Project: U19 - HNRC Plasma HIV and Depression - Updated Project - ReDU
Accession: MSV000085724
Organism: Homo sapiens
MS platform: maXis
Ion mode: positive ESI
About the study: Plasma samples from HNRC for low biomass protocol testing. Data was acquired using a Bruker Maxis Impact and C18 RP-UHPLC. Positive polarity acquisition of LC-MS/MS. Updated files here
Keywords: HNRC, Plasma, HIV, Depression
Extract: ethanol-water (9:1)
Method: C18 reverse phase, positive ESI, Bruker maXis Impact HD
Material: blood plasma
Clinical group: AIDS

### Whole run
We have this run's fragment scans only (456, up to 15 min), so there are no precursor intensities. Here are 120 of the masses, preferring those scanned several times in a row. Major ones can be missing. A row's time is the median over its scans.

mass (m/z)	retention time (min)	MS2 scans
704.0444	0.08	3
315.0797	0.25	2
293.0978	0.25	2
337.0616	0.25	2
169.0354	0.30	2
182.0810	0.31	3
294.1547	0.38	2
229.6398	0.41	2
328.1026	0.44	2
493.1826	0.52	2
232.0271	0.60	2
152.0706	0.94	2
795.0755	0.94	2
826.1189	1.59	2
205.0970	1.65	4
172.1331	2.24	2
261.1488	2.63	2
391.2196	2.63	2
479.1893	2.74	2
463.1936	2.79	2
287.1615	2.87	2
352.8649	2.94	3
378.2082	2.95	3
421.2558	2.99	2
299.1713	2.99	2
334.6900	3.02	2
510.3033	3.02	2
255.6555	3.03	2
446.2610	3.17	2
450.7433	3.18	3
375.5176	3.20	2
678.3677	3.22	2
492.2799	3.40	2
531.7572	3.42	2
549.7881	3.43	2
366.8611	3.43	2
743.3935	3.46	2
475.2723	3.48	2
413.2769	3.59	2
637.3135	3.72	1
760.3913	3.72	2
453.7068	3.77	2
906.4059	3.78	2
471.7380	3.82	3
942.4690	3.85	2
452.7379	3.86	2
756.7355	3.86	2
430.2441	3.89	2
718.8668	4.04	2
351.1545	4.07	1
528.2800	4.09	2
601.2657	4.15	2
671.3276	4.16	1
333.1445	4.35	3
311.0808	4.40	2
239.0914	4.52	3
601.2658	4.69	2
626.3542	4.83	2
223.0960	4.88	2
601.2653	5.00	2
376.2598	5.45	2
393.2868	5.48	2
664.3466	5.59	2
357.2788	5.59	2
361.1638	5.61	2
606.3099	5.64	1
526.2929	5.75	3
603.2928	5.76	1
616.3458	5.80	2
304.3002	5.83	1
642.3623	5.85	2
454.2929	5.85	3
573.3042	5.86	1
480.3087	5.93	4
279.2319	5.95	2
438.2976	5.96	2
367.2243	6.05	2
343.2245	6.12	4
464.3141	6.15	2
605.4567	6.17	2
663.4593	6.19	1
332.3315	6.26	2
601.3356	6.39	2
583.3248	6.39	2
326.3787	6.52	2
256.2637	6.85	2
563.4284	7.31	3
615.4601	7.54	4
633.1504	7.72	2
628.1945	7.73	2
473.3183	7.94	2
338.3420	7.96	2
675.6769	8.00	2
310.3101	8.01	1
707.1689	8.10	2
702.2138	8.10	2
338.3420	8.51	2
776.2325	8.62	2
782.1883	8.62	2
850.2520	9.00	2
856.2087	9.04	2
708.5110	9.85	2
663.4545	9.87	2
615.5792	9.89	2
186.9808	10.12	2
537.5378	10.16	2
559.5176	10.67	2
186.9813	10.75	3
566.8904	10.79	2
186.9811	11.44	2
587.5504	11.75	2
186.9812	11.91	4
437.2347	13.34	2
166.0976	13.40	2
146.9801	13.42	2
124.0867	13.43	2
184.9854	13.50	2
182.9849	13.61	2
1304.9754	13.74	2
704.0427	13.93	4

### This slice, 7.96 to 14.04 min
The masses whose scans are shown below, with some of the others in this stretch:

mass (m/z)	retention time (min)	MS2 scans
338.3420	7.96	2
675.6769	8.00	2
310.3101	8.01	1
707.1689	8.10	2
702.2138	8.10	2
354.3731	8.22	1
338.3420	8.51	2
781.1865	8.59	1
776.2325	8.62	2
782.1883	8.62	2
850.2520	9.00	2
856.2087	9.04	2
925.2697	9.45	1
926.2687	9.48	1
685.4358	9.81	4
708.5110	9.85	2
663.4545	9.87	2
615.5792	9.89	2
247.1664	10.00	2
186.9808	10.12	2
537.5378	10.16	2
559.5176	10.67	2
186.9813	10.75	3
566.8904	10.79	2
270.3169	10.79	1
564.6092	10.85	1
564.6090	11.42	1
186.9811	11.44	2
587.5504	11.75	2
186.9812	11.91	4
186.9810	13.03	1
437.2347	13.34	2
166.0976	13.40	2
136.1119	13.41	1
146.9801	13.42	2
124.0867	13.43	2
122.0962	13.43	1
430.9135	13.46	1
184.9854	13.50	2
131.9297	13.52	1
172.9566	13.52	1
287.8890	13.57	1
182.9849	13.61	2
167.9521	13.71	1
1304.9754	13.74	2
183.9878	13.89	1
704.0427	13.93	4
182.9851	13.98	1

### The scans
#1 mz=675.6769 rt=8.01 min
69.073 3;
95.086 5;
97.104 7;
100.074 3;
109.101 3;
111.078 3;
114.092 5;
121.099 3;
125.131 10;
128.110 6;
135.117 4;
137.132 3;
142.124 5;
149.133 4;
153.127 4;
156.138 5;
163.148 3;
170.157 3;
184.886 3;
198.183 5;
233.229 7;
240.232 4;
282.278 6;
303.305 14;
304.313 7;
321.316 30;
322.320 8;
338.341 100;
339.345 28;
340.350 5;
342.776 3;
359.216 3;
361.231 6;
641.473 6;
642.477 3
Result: Tentatively the lipid FA 22:1 amide (C22H43NO, [2M+H]+). Another ion of the same compound would help confirm this.
Annotated peaks:
338.341 C22H44NO+
321.316 C22H41O+
303.305 C22H39+
282.278 C18H36NO+
240.232 C15H30NO+
156.138 C9H18NO+
153.127 C10H17O+
149.133 C11H17+
135.117 C10H15+
114.092 C6H12NO+
95.086 C7H11+

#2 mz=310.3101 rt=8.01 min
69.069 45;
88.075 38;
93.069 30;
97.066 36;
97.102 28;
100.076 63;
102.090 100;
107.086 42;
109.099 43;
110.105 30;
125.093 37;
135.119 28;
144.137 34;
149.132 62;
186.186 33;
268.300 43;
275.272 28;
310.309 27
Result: Ion formula probably C20H40NO+.
Annotated peaks:
310.309 precursor
275.272 C20H35+
268.300 C18H38N+
186.186 C11H24NO+
149.132 C11H17+
107.086 C8H11+
102.090 C5H12NO+
100.076 C5H10NO+
97.102 C7H13+
97.066 C6H9O+
93.069 C7H9+
88.075 C4H10NO+
69.069 C5H9+

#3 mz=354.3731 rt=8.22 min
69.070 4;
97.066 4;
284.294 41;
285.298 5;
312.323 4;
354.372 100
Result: Ion C23H48NO+, likely [M+H]+ of C23H47NO; structure open.
Chance of each structure for C23H47NO [M+H]+:
amylamine-C18:0, CCCCCCCCCCCCCCCCCC(=O)NCCCCC: 12%
N-pentan-3-yloctadecanamide, CCCCCCCCCCCCCCCCCC(=O)NC(CC)CC: 8%
N-(3-methylbutyl)octadecanamide, CCCCCCCCCCCCCCCCCC(=O)NCCC(C)C: 4%
other: 76%
Annotated peaks:
354.372 precursor
284.294 C18H38NO+
69.070 C5H9+

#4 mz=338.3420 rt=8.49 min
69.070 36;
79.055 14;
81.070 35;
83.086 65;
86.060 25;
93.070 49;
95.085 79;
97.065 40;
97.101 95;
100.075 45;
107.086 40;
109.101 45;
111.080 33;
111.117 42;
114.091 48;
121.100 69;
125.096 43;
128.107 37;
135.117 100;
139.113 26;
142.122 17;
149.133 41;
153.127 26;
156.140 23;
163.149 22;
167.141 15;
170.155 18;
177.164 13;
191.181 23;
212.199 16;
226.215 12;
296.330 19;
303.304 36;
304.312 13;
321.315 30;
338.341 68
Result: Ion C22H44NO+, likely [M+H]+ of C22H43NO; structure open.
Annotated peaks:
338.341 precursor
321.315 C22H41O+
303.304 C22H39+
296.330 C20H42N+
226.215 C14H28NO+
177.164 C13H21+
153.127 C10H17O+
149.133 C11H17+
142.122 C8H16NO+
135.117 C10H15+
128.107 C7H14NO+
125.096 C8H13O+
121.100 C9H13+
114.091 C6H12NO+
111.117 C8H15+
111.080 C7H11O+
109.101 C8H13+
107.086 C8H11+
100.075 C5H10NO+
97.101 C7H13+
97.065 C6H9O+
95.085 C7H11+
93.070 C7H9+
86.060 C4H8NO+
81.070 C6H9+
69.070 C5H9+

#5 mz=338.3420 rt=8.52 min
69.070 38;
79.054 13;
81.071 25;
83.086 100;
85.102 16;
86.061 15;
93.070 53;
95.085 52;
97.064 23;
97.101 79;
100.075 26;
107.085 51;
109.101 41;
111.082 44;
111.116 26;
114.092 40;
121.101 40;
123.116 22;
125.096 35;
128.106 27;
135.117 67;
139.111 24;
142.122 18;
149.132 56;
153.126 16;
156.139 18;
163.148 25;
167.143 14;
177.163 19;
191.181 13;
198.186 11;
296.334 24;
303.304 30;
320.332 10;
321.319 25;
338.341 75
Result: Ion C22H44NO+, likely [M+H]+ of C22H43NO; structure open. Likely class: Fatty Acyls.
Annotated peaks:
338.341 precursor
320.332 C22H42N+
303.304 C22H39+
177.163 C13H21+
167.143 C11H19O+
163.148 C12H19+
156.139 C9H18NO+
149.132 C11H17+
142.122 C8H16NO+
139.111 C9H15O+
135.117 C10H15+
128.106 C7H14NO+
125.096 C8H13O+
123.116 C9H15+
121.101 C9H13+
114.092 C6H12NO+
111.116 C8H15+
109.101 C8H13+
107.085 C8H11+
100.075 C5H10NO+
97.101 C7H13+
97.064 C6H9O+
95.085 C7H11+
93.070 C7H9+
86.061 C4H8NO+
85.102 C6H13+
83.086 C6H11+
79.054 C6H7+
69.070 C5H9+

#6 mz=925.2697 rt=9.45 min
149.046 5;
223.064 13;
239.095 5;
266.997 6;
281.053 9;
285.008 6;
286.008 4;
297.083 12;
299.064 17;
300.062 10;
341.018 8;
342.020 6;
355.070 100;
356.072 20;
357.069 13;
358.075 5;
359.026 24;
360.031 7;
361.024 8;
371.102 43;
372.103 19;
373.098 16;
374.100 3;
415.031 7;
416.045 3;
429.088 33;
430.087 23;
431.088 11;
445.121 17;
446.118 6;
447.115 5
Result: Reads as siloxane background ion.

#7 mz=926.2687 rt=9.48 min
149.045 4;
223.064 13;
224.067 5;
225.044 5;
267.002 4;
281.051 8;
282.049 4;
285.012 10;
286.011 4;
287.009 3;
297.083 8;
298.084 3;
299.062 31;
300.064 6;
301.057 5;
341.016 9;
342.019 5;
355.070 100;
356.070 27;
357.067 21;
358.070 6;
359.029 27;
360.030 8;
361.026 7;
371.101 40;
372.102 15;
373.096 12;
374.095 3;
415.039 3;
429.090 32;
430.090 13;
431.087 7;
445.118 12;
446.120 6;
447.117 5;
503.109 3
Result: Reads as siloxane background ion.

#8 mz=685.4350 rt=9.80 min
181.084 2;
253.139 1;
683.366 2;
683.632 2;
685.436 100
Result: Composition C42H63NaO4P+; not identified further. Another ion of the same compound would help confirm this.

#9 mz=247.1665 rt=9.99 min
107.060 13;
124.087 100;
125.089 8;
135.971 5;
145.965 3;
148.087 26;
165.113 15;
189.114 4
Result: Ion formula probably C12H19N6+.
Annotated peaks:
165.113 C8H13N4+
148.087 C8H10N3+
124.087 C6H10N3+
107.060 C6H7N2+

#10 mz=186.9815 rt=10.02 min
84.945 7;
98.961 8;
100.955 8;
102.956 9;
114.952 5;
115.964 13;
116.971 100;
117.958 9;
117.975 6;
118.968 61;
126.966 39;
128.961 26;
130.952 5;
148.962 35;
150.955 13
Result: Reads as inorganic or metal-containing ion.

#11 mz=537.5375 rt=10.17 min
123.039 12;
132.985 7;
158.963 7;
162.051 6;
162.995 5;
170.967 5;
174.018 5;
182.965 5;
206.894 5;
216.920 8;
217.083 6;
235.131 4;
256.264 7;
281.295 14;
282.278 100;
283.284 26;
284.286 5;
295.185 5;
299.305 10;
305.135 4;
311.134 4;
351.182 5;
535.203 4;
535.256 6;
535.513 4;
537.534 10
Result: [M+H]+ of C34H68N2O2; a weak lead is N-[2-(hexadecanoylamino)ethyl]hexadecanamide, CCCCCCCCCCCCCCCC(=O)NCCNC(=O)CCCCCCCCCCCCCCC or something close to it.
Chance of each structure for C34H68N2O2 [M+H]+:
N-[2-(hexadecanoylamino)ethyl]hexadecanamide, CCCCCCCCCCCCCCCC(=O)NCCNC(=O)CCCCCCCCCCCCCCC: 39%
other: 61%
Annotated peaks:
537.534 precursor
299.305 C18H39N2O+
282.278 C18H36NO+
281.295 C18H37N2+
256.264 C16H34NO+

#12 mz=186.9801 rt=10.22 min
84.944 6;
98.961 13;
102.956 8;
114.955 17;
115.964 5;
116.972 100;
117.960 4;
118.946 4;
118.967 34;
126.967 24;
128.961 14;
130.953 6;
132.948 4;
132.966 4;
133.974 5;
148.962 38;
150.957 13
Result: Reads as inorganic or metal-containing ion.

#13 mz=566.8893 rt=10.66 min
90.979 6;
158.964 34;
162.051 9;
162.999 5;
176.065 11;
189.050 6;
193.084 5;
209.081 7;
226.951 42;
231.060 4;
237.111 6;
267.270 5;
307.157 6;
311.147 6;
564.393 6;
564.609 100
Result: Reads as salt cluster ion.

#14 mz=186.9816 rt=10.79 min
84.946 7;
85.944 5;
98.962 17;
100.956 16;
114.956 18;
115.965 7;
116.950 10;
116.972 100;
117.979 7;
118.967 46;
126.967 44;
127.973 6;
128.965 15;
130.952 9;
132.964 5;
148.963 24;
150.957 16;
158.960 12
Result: Reads as inorganic or metal-containing ion.

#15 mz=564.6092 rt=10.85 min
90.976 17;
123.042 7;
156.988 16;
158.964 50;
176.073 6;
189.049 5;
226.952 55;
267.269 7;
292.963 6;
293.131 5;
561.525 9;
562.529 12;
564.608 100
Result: Reads as inorganic or metal-containing ion.

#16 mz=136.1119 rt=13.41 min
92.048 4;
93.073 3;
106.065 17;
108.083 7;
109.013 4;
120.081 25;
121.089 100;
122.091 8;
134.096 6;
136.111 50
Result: Composition C9H14N+; not identified further.
Annotated peaks:
136.111 precursor
121.089 C8H11N+•
120.081 C8H10N+
106.065 C7H8N+

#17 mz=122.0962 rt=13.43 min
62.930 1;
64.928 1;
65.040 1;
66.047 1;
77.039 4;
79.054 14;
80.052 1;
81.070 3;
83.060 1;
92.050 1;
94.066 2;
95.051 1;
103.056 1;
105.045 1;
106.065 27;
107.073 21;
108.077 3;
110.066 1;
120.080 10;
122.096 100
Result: Ion C8H12N+, likely [M+H]+ of C8H11N; structure open.
Chance of each structure for C8H11N [M+H]+:
2,4,6-Trimethylpyridine, Cc1cc(C)nc(C)c1: 21%
3,5-Xylidine, Cc1cc(C)cc(N)c1: 4%
2,3-Xylidine, Cc1cccc(N)c1C: 3%
2,4-Dimethylaniline, Cc1ccc(N)c(C)c1: 3%
other: 69%
Annotated peaks:
122.096 precursor
107.073 C7H9N+•
106.065 C7H8N+
94.066 C6H8N+
81.070 C6H9+
79.054 C6H7+
77.039 C6H5+

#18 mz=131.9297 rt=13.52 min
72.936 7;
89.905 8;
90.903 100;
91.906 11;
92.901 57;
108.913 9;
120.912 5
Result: Reads as inorganic or metal-containing ion.

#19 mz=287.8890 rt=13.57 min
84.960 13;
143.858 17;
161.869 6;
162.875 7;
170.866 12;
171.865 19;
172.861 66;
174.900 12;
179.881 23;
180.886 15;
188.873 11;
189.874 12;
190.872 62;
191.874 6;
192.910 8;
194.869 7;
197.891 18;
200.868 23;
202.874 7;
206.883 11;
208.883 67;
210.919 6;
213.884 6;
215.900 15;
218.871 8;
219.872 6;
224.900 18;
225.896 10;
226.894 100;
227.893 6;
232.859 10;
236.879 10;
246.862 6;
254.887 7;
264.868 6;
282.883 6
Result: Reads as inorganic or metal-containing ion.

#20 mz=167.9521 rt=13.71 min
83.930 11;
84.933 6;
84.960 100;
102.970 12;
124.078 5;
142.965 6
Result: Reads as inorganic or metal-containing ion.

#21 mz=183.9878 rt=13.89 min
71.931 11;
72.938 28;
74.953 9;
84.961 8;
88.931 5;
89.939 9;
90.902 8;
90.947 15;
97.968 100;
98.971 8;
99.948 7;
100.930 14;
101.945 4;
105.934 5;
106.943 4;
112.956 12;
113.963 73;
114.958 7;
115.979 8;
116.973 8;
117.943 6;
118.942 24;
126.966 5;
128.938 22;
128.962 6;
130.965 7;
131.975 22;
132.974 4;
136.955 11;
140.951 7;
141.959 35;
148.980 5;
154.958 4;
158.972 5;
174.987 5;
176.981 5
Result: Reads as inorganic or metal-containing ion.

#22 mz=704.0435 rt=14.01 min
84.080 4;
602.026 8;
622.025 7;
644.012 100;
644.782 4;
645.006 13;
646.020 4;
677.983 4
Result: Formula C19H21ClF3N3O20 ([M+H]+), rings plus double bonds: 9. No structure assigned.
Annotated peaks:
645.006 C17H17ClF3N2O19+
644.012 C18H18ClF3NO19+

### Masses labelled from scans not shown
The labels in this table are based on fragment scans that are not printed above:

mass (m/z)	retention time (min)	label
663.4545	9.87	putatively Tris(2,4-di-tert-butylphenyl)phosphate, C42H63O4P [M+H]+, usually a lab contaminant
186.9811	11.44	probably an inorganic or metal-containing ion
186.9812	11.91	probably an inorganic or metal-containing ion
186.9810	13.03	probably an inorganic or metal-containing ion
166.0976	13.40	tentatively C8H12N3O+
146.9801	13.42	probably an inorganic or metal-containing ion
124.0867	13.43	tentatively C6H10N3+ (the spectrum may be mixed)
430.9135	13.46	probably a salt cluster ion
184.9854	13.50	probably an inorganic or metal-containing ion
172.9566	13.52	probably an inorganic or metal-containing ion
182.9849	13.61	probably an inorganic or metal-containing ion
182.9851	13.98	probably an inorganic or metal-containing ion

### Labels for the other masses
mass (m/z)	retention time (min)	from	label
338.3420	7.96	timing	probably [M+H]+ of the molecule that gives 675.6769 (tentatively FA 22:1 amide), usually a lab contaminant
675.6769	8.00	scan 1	tentatively FA 22:1 amide, C22H43NO [2M+H]+, usually a lab contaminant
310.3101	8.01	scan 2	tentatively C20H40NO+
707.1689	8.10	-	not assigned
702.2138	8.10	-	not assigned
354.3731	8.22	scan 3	probably C23H47NO [M+H]+
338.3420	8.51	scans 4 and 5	probably C22H43NO [M+H]+
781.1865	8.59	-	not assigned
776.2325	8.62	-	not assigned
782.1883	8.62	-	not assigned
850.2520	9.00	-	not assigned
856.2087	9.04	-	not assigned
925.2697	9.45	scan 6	probably a siloxane background ion
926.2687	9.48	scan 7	probably a siloxane background ion
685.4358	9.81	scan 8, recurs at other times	probably C42H63NaO4P+ (perhaps background, or a peak's tail)
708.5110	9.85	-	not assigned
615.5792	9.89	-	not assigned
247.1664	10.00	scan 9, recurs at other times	tentatively C12H19N6+ (perhaps background, or a peak's tail)
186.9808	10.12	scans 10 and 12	probably an inorganic or metal-containing ion
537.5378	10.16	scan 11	tentatively N-[2-(hexadecanoylamino)ethyl]hexadecanamide or an isomer, C34H68N2O2 [M+H]+, usually a lab contaminant
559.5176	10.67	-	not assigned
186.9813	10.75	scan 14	probably an inorganic or metal-containing ion
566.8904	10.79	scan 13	probably a salt cluster ion
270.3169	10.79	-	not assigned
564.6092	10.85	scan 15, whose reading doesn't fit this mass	not assigned
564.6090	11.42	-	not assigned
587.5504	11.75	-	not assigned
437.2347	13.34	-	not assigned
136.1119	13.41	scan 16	C9H14N+
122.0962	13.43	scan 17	probably C8H11N [M+H]+
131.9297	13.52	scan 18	probably an inorganic or metal-containing ion
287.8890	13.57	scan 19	probably an inorganic or metal-containing ion
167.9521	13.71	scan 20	probably an inorganic or metal-containing ion
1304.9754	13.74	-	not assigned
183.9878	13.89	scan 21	probably an inorganic or metal-containing ion
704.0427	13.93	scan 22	probably C19H21ClF3N3O20 [M+H]+

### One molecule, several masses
- At 8.00 min, 2 masses probably come from one molecule, tentatively FA 22:1 amide (C22H43NO), usually a lab contaminant: 675.6769 [2M+H]+ and 338.3420 [M+H]+.